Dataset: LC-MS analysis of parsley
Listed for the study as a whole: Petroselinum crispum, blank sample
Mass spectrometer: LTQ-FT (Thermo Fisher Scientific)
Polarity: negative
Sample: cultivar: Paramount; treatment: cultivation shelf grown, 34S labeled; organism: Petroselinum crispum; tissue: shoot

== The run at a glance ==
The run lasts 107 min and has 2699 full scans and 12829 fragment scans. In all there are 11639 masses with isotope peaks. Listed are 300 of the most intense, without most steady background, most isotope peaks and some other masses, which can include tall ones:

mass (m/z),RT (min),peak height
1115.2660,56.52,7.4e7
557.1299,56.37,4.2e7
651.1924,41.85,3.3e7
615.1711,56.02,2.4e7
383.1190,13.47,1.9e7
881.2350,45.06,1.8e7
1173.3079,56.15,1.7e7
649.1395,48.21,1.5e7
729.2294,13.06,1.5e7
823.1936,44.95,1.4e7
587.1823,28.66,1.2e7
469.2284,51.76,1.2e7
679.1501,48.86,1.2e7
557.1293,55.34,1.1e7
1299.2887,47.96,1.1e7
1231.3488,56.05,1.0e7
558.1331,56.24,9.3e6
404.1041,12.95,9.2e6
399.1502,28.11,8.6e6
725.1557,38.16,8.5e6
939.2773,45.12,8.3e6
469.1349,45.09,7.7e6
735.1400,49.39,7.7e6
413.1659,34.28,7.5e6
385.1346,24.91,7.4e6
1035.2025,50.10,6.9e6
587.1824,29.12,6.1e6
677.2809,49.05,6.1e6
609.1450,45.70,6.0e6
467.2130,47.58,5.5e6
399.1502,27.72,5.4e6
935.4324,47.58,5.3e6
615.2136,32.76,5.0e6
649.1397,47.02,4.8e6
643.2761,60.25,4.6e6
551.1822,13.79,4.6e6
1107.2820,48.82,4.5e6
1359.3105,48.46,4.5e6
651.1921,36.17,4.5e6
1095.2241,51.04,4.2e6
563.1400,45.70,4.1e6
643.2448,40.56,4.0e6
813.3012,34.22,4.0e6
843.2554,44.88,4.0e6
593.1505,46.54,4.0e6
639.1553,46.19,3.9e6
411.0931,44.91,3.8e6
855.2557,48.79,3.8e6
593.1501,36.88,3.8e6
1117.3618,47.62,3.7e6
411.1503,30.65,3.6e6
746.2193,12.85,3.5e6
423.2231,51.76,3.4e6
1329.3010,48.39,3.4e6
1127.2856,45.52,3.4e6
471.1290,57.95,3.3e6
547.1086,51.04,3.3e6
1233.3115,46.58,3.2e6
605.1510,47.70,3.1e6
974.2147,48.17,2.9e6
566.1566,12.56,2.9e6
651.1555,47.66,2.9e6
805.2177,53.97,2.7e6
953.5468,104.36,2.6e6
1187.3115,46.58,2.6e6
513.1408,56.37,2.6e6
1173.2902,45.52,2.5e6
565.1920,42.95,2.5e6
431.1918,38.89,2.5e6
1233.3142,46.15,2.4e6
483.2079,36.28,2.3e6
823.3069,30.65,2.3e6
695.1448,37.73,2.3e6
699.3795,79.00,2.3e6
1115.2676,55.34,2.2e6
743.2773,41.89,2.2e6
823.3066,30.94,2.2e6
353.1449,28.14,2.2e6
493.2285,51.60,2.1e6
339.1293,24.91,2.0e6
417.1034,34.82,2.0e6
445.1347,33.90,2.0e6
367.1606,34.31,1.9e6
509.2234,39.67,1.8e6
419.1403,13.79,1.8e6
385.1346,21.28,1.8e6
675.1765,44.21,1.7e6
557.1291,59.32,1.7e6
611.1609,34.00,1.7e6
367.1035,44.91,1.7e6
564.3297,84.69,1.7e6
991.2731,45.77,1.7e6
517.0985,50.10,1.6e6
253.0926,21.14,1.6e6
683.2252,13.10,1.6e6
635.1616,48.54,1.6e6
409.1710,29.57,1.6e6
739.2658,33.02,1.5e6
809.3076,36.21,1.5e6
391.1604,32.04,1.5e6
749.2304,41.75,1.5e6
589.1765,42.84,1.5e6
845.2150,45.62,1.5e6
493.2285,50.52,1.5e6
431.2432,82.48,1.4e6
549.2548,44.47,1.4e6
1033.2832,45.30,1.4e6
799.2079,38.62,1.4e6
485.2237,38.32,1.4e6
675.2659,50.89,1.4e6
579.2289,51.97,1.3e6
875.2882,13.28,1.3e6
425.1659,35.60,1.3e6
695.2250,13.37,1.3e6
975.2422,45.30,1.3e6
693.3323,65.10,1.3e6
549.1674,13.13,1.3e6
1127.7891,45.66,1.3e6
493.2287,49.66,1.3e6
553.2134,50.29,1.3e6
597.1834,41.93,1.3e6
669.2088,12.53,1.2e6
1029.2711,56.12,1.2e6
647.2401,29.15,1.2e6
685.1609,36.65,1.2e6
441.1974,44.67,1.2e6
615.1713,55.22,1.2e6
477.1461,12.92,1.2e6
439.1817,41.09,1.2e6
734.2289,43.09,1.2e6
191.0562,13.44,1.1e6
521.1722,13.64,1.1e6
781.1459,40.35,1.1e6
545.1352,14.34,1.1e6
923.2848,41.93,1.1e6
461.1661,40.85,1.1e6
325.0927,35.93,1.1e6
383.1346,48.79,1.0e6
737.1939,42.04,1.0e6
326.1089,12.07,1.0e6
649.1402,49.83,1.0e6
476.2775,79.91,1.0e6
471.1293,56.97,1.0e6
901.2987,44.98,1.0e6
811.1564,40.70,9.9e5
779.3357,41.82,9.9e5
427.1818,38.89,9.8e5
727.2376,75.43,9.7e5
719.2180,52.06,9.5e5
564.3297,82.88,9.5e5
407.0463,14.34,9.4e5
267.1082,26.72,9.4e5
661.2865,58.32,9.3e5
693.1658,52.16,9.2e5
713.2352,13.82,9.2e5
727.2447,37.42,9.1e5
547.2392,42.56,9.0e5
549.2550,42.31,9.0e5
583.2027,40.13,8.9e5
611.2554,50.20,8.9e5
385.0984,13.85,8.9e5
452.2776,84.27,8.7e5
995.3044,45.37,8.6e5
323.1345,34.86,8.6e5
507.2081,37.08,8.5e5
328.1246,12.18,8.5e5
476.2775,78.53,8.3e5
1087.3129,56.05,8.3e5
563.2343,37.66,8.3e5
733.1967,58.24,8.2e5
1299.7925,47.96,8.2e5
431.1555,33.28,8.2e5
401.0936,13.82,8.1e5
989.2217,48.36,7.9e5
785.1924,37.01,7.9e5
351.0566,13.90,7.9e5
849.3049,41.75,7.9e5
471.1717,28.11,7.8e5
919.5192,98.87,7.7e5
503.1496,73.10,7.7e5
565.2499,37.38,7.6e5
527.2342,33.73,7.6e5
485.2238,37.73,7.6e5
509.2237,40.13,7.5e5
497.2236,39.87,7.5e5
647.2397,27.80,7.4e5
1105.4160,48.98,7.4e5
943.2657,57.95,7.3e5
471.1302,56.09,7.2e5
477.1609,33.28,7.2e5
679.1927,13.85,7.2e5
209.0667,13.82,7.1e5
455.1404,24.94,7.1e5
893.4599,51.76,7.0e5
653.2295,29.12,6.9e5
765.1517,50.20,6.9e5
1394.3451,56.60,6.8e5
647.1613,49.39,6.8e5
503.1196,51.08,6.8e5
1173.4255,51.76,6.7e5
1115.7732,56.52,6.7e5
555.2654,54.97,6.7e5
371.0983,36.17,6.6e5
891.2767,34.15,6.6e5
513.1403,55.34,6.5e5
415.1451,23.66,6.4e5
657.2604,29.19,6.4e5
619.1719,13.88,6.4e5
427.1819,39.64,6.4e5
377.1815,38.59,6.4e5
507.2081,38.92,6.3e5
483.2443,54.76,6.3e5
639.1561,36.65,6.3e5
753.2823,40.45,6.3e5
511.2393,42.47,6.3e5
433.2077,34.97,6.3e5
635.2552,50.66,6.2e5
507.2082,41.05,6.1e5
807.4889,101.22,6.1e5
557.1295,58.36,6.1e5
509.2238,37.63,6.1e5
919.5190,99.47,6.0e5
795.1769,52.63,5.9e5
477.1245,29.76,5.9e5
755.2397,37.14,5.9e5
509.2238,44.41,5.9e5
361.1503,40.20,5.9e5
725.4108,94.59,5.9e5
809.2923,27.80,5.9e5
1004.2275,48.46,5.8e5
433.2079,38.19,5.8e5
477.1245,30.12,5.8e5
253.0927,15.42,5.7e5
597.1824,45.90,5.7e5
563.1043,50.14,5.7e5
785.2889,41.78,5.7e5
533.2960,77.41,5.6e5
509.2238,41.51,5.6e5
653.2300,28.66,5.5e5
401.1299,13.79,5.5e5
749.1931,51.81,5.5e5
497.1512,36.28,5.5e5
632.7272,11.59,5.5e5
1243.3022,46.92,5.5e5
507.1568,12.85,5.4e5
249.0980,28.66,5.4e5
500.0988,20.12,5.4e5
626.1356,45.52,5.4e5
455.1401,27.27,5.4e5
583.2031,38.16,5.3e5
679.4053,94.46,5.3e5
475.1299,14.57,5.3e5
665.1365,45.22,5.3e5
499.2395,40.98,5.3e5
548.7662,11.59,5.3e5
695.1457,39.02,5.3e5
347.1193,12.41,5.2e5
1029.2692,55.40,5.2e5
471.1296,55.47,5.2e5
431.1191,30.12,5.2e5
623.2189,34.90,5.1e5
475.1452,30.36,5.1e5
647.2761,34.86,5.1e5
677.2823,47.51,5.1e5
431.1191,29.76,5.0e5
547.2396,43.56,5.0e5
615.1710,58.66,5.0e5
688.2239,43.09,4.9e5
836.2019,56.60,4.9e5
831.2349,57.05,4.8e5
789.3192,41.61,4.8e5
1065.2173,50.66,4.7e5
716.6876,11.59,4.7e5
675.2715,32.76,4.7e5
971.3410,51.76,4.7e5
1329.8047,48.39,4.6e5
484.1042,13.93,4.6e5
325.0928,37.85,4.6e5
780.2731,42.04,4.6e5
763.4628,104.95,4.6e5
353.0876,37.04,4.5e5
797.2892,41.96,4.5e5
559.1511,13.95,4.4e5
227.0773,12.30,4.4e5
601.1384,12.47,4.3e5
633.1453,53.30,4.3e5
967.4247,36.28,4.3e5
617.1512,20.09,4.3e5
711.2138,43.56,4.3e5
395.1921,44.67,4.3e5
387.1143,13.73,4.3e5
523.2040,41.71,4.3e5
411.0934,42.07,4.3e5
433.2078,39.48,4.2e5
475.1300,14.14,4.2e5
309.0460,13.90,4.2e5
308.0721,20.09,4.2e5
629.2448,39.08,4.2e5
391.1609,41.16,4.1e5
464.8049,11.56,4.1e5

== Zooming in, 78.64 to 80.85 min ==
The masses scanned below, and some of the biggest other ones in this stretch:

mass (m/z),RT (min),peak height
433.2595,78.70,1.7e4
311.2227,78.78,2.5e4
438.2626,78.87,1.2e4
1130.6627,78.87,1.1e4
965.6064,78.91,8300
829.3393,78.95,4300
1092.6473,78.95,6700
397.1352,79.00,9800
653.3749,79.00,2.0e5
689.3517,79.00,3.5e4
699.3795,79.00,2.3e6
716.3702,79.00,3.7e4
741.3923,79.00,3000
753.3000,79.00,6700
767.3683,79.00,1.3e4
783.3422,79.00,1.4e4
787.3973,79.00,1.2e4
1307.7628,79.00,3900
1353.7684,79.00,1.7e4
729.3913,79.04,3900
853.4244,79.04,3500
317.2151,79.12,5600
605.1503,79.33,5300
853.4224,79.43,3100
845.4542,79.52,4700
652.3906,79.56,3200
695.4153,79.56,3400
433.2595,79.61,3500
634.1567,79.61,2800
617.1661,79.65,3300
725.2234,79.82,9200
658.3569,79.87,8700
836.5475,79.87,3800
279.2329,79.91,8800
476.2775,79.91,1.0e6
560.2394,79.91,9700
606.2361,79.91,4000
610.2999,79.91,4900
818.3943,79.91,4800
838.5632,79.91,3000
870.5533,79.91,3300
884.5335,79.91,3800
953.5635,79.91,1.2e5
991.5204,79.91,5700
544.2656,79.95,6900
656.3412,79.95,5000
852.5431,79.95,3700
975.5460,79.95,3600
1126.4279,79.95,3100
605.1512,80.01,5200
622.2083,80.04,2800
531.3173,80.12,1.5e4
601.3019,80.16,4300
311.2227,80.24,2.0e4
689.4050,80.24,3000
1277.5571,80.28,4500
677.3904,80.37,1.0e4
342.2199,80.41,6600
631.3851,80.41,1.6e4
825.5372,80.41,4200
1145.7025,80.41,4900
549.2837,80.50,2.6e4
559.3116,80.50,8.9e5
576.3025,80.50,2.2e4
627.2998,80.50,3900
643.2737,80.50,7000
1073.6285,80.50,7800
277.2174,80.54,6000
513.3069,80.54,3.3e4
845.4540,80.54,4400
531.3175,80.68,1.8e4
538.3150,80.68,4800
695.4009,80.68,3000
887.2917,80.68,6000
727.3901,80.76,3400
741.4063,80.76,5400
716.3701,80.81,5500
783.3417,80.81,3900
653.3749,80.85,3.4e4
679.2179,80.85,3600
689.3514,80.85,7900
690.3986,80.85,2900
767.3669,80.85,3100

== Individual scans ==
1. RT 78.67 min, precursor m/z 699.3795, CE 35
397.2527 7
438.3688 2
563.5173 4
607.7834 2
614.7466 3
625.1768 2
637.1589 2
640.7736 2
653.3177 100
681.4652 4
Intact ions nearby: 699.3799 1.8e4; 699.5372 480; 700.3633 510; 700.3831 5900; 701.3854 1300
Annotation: Formula: undetermined. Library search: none.

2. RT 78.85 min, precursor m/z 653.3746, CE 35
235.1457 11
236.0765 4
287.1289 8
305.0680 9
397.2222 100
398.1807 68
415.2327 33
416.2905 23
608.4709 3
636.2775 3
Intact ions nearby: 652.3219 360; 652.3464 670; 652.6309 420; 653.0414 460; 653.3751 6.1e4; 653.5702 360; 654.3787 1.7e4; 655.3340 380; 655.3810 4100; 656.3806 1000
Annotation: Ranked ion formulas (unconfirmed): C25H58N4O13P-, score 0.32. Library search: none.

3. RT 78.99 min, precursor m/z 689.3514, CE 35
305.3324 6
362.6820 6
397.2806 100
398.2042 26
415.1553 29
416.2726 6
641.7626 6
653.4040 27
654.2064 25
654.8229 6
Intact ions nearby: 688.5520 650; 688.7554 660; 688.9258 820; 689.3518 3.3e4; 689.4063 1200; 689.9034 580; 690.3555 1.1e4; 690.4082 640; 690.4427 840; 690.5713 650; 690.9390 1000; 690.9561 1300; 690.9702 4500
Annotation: Ranked ion formulas (unconfirmed): C32H53N2O14-, score 0.13. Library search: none.

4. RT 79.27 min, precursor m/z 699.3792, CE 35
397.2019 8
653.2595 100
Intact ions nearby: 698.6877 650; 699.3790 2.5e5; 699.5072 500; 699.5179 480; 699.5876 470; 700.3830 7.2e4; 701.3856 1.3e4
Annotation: Best ion formula, uncertain: C32H59O16-. Another ion of the same compound would help confirm this. Much of the strong signal is not assigned to this ion.

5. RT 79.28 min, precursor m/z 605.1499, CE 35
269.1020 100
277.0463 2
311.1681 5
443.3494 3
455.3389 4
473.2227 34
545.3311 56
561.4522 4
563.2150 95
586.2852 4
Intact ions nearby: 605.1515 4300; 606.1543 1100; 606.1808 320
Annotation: The ion is C28H29O15-. This scan alone may not settle the call. Much of the strong signal is not assigned to this ion.

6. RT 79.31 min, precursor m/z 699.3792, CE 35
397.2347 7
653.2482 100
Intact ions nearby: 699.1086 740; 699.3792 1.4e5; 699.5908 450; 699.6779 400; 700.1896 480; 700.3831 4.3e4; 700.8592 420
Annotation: Best ion formula, uncertain: C32H59O16-. Another ion of the same compound would help confirm this. Much of the strong signal is not assigned to this ion.

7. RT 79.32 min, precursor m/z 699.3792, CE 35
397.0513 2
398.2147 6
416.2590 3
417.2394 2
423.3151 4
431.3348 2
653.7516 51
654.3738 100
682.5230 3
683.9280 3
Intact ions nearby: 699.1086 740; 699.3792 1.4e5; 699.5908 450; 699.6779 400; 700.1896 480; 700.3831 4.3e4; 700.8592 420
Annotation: Best ion formula, uncertain: C32H59O16-. Another ion of the same compound would help confirm this. Much of the strong signal is not assigned to this ion.

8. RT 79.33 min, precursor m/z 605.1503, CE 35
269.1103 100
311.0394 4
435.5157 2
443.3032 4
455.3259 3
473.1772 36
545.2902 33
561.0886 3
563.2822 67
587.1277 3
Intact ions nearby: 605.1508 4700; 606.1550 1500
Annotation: The ion is C28H29O15-. This scan alone may not settle the call. Much of the strong signal is not assigned to this ion.

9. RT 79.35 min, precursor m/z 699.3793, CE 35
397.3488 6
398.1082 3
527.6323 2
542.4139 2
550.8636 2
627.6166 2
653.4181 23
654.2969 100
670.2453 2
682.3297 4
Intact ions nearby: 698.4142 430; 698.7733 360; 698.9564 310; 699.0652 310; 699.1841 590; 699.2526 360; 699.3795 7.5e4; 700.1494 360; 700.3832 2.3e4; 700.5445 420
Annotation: Best ion formula, uncertain: C32H59O16-. Another ion of the same compound would help confirm this. Much of the strong signal is not assigned to this ion.

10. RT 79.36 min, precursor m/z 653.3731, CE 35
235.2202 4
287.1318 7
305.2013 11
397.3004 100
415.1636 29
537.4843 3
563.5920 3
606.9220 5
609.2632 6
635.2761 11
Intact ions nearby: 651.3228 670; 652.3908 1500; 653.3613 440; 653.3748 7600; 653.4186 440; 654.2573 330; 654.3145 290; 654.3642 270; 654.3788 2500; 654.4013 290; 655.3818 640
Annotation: Comes out with scan 4, and the two masses fit one molecule, C31H58O14, as [M+HCOO]- there and [M-H]- here. That would make the ion C31H57O14-.

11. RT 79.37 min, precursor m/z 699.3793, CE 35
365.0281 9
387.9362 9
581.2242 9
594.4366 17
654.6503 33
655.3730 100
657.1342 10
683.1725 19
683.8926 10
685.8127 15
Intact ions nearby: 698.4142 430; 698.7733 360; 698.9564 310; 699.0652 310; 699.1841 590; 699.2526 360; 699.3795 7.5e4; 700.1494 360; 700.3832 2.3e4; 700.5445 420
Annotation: Best ion formula, uncertain: C32H59O16-. Another ion of the same compound would help confirm this. Much of the strong signal is not assigned to this ion.

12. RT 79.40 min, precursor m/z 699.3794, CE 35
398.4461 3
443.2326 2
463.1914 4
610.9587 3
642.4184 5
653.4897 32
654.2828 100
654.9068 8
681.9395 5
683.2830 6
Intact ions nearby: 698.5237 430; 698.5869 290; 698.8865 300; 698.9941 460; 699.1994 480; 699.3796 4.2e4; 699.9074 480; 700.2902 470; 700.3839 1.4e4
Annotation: Best ion formula, uncertain: C32H59O16-. Another ion of the same compound would help confirm this. Much of the strong signal is not assigned to this ion.

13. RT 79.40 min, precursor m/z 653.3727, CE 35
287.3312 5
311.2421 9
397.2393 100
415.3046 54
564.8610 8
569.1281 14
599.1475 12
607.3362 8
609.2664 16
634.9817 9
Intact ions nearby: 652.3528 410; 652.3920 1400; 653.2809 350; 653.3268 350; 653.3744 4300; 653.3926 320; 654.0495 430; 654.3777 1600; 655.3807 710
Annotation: Elutes with scan 4, and together they fit one molecule, C31H58O14, as [M+HCOO]- there and [M-H]- here. That would make the ion C31H57O14-.

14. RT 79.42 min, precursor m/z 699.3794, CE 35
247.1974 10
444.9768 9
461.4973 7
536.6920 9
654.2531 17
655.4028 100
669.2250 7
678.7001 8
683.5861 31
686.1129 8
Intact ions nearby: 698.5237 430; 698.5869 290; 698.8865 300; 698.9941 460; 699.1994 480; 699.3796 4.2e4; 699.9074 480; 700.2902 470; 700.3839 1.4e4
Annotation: Best ion formula, uncertain: C32H59O16-. Another ion of the same compound would help confirm this. Much of the strong signal is not assigned to this ion.

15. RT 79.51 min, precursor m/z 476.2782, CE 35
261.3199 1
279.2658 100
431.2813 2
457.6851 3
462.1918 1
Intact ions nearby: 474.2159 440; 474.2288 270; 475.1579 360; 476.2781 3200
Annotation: The ion is C23H43NO7P-. This scan alone may not settle the call.

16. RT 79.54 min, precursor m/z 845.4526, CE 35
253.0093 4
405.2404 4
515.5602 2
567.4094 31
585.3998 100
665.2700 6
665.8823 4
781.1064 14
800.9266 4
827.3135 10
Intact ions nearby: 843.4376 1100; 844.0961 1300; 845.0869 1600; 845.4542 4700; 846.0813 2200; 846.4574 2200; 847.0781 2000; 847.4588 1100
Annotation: Best ion formula, uncertain: C42H69O17-. Confidence 0.58.
Annotated peaks: 567.4094 C29H59O10-; 585.3998 C32H57O9-

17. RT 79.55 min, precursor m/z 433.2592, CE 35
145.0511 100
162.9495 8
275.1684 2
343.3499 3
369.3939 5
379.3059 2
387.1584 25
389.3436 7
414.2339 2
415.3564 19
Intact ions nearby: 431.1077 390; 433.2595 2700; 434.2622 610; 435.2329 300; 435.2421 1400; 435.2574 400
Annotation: Ranked ion formulas (unconfirmed): C25H37O6-, score 0.13. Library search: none.

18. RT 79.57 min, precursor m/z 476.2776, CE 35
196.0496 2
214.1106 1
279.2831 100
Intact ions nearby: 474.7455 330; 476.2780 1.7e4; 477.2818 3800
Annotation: The ion is C23H43NO7P-. This scan alone may not settle the call.

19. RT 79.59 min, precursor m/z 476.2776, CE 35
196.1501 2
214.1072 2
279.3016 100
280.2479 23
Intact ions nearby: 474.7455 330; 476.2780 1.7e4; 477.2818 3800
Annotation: The ion is C23H43NO7P-. This scan alone may not settle the call.

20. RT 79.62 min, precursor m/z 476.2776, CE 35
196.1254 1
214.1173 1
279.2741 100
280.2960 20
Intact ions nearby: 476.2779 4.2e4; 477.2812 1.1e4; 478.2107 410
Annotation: The ion is C23H43NO7P-. This scan alone may not settle the call.

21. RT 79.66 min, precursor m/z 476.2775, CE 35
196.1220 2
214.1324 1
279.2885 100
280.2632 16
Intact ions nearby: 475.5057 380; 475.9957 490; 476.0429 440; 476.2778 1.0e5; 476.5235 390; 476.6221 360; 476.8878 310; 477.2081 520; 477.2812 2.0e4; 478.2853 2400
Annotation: The ion is C23H43NO7P-. This scan alone may not settle the call.

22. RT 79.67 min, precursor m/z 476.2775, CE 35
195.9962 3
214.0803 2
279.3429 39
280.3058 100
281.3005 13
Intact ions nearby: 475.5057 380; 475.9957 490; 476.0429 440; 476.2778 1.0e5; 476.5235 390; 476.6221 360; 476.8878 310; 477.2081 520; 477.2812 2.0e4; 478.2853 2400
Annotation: The ion is C23H43NO7P-. This scan alone may not settle the call. Much of the strong signal is not assigned to this ion.

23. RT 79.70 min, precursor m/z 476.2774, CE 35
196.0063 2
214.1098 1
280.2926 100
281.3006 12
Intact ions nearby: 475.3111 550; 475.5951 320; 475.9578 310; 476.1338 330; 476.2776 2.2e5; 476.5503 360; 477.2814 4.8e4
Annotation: The ion is C23H43NO7P-. This scan alone may not settle the call.

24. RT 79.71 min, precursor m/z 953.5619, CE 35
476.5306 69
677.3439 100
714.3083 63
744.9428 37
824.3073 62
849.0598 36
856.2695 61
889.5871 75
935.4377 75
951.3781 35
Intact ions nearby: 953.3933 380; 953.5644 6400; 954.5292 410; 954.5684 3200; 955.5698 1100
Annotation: Best ion formula, uncertain: C46H87N2O14P2-. Another ion of the same compound would help confirm this. Much of the strong signal is not assigned to this ion.

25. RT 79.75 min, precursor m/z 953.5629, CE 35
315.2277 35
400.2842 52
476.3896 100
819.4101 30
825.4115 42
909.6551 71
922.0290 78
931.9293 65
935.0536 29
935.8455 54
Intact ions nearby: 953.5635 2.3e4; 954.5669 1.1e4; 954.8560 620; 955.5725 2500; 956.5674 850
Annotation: Best ion formula, uncertain: C46H87N2O14P2-. Another ion of the same compound would help confirm this. Much of the strong signal is not assigned to this ion.

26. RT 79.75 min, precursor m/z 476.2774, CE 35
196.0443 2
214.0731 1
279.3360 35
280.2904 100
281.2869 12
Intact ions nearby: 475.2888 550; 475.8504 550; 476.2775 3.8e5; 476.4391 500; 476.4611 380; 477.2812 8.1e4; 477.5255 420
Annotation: The ion is C23H43NO7P-. This scan alone may not settle the call.

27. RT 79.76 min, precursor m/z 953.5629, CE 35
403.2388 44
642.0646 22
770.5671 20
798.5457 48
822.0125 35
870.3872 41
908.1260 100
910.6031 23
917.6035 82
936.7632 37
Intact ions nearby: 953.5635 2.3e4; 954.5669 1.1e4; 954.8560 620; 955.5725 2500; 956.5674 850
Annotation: Best ion formula, uncertain: C46H87N2O14P2-. Another ion of the same compound would help confirm this. Much of the strong signal is not assigned to this ion.

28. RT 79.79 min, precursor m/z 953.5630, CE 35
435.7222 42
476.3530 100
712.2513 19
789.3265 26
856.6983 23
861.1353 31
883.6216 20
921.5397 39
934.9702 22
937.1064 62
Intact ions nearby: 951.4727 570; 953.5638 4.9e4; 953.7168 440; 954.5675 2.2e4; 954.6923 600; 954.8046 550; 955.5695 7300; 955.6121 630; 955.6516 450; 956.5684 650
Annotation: Best ion formula, uncertain: C46H87N2O14P2-. Another ion of the same compound would help confirm this. Much of the strong signal is not assigned to this ion.

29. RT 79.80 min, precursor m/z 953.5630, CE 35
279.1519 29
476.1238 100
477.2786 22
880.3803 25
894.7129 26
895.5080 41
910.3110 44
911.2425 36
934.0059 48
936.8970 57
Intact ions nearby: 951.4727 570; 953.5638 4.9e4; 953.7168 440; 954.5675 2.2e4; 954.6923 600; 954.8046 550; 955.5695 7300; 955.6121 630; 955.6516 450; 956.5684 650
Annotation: Best ion formula, uncertain: C46H87N2O14P2-. Another ion of the same compound would help confirm this. Much of the strong signal is not assigned to this ion.

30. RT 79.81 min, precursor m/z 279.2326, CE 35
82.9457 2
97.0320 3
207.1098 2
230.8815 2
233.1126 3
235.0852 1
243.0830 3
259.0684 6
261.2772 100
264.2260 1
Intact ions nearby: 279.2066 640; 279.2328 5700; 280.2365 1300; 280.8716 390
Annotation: Best ion formula, uncertain: C18H31O2-. Much of the strong signal is not assigned to this ion.

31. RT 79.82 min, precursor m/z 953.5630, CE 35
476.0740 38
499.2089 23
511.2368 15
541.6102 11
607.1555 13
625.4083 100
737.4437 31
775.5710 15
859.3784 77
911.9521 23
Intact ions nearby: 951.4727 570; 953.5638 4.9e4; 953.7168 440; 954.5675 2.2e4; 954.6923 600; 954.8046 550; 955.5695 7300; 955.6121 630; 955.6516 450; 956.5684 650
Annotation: Best ion formula, uncertain: C46H87N2O14P2-. Another ion of the same compound would help confirm this.

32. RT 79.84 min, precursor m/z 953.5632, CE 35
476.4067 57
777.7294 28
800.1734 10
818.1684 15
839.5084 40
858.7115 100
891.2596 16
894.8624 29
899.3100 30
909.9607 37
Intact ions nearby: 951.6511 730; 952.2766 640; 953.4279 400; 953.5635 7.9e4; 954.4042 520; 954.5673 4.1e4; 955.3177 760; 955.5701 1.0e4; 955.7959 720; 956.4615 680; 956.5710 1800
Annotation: Best ion formula, uncertain: C46H87N2O14P2-. Another ion of the same compound would help confirm this. Much of the strong signal is not assigned to this ion.

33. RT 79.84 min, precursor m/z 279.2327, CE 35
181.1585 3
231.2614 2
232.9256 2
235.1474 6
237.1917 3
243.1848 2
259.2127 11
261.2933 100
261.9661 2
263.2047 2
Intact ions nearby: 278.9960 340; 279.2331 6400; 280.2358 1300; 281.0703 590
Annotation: Best ion formula, uncertain: C18H31O2-. Much of the strong signal is not assigned to this ion.

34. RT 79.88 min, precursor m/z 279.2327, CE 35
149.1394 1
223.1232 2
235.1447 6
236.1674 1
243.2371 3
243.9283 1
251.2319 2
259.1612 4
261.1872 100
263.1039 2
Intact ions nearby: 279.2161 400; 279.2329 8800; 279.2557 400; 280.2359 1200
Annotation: Best ion formula, uncertain: C18H31O2-. This scan alone may not settle the call. Much of the strong signal is not assigned to this ion.

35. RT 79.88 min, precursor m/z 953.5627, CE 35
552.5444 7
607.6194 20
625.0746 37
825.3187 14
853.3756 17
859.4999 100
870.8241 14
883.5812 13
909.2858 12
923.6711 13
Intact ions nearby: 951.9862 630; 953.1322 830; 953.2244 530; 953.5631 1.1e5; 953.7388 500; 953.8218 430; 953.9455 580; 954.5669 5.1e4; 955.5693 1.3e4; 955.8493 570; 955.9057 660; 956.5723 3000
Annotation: Tentatively the lipid LPE 18:2 (C23H44NO7P, [2M-H]-). Another ion of the same compound would help confirm this. Confidence 0.66.
Annotated peaks: 607.6194 C44H79-

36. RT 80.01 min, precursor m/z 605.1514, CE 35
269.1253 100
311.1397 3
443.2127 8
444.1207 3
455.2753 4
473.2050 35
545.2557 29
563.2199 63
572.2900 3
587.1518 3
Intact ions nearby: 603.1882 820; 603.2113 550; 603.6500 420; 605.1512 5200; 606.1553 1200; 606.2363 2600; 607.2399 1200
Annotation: The ion is C28H29O15-. This scan alone may not settle the call. Much of the strong signal is not assigned to this ion.

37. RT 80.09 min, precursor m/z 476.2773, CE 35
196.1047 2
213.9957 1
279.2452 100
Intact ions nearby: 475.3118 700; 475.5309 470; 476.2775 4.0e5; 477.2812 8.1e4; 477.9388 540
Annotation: Tentatively the lipid LPE 18:2 (C23H44NO7P, [M-H]-). This scan alone may not settle the call. Confidence 0.67.

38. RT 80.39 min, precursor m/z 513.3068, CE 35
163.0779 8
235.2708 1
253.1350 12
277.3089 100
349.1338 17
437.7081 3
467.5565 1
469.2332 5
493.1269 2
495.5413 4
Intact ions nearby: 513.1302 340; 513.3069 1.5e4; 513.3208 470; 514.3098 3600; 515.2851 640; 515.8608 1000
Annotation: Best ion formula, uncertain: C27H45O9-. Another ion of the same compound would help confirm this. Much of the strong signal is not assigned to this ion.

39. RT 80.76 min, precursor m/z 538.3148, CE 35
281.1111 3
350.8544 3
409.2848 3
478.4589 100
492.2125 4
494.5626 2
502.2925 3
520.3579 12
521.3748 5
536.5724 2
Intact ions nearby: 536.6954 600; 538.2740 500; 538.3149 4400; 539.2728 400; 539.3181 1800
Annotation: Best ion formula, uncertain: C25H49NO9P-. Much of the strong signal is not assigned to this ion.

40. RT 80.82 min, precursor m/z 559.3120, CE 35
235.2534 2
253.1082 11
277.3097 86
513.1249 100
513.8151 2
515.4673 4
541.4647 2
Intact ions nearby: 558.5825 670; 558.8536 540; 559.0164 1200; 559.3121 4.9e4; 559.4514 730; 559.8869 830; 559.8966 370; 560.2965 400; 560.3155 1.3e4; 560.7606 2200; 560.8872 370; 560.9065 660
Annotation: This mass peaks at the same time as that of scan 38, and the two masses fit one molecule, C27H46O9, as [M-H]- there and [M+HCOO]- here. That would make the ion C28H47O11-.

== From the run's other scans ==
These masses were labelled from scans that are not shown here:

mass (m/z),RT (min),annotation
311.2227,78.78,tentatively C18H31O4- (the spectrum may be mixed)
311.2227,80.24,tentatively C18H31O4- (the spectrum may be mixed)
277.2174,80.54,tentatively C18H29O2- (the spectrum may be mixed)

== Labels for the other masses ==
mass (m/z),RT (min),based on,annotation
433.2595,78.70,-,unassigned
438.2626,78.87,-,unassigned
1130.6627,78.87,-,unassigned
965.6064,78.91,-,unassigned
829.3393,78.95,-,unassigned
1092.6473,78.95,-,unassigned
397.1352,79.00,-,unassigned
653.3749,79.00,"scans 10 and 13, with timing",probably [M-H]- of the molecule that gives 699.3795 (tentatively C31H58O14)
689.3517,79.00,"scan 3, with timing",probably [M+Cl]- of the molecule that gives 699.3795 (tentatively C31H58O14)
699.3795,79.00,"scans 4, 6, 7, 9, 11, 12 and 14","tentatively C32H59O16- (the spectrum may be mixed), which with 653.3749, 689.3517, 716.3702 and 767.3683 fits [M+HCOO]- of C31H58O14"
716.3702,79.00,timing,probably [M+NO3]- of the molecule that gives 699.3795 (tentatively C31H58O14)
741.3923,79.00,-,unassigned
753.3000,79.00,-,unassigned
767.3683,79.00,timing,probably [M+HCOO+HCOONa]- of the molecule that gives 699.3795 (tentatively C31H58O14)
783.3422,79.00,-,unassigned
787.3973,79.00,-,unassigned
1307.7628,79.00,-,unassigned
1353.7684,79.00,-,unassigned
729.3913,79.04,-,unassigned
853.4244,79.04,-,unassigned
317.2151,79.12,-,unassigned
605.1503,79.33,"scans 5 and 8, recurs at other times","probably C28H29O15- (the spectrum may be mixed) (perhaps background, or a peak's tail)"
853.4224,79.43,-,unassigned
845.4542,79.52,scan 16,tentatively C42H69O17-
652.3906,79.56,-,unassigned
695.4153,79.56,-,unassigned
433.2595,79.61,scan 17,unassigned
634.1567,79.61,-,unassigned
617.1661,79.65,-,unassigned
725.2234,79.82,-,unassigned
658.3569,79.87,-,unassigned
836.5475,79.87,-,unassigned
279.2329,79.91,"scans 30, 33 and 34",tentatively C18H31O2- (the spectrum may be mixed)
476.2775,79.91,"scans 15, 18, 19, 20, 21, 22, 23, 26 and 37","tentatively LPE 18:2, C23H44NO7P [M-H]-"
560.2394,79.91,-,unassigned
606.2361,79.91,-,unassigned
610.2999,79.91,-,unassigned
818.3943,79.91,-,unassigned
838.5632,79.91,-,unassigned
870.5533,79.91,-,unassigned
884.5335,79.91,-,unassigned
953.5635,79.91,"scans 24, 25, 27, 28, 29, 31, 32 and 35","tentatively LPE 18:2, C23H44NO7P [2M-H]-"
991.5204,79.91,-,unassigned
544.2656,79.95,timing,probably [M-H+HCOONa]- of the molecule that gives 476.2775 (tentatively LPE 18:2)
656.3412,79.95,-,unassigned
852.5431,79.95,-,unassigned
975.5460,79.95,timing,probably [2M+Na-2H]- of the molecule that gives 476.2775 (tentatively LPE 18:2)
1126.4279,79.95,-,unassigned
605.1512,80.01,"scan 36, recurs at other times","probably C28H29O15- (the spectrum may be mixed) (perhaps background, or a peak's tail)"
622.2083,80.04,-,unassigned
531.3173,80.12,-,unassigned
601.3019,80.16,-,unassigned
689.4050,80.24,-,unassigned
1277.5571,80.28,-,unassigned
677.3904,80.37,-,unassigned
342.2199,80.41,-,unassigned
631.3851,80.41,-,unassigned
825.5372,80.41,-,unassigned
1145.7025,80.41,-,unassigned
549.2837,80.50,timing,probably [M+Cl]- of the molecule that gives 559.3116 (tentatively C27H46O9)
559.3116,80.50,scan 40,"tentatively C28H47O11- (the spectrum may be mixed), which with 513.3069, 549.2837, 576.3025 and 627.2998 fits [M+HCOO]- of C27H46O9"
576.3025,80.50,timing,probably [M+NO3]- of the molecule that gives 559.3116 (tentatively C27H46O9)
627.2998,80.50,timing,probably [M+HCOO+HCOONa]- of the molecule that gives 559.3116 (tentatively C27H46O9)
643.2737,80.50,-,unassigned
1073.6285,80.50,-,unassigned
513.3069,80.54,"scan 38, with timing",probably [M-H]- of the molecule that gives 559.3116 (tentatively C27H46O9)
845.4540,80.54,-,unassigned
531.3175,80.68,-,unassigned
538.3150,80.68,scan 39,tentatively C25H49NO9P- (the spectrum may be mixed)
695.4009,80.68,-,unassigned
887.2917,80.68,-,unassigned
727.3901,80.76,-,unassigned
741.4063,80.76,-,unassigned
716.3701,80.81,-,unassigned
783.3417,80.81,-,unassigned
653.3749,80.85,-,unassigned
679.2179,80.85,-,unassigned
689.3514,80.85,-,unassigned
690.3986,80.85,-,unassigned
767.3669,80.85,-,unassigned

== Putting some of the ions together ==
- At 79.00 min, 5 masses probably come from one molecule, C31H58O14: 699.3795 [M+HCOO]-, 653.3749 [M-H]-, 689.3517 [M+Cl]-, 716.3702 [M+NO3]- and 767.3683 [M+HCOO+HCOONa]-.
- At 79.91 min, 3 masses probably come from one molecule, tentatively LPE 18:2 (C23H44NO7P): 476.2775 [M-H]-, 544.2656 [M-H+HCOONa]- and 975.5460 [2M+Na-2H]-.
- At 80.50 min, 5 masses probably come from one molecule, C27H46O9: 559.3116 [M+HCOO]-, 513.3069 [M-H]-, 549.2837 [M+Cl]-, 576.3025 [M+NO3]- and 627.2998 [M+HCOO+HCOONa]-.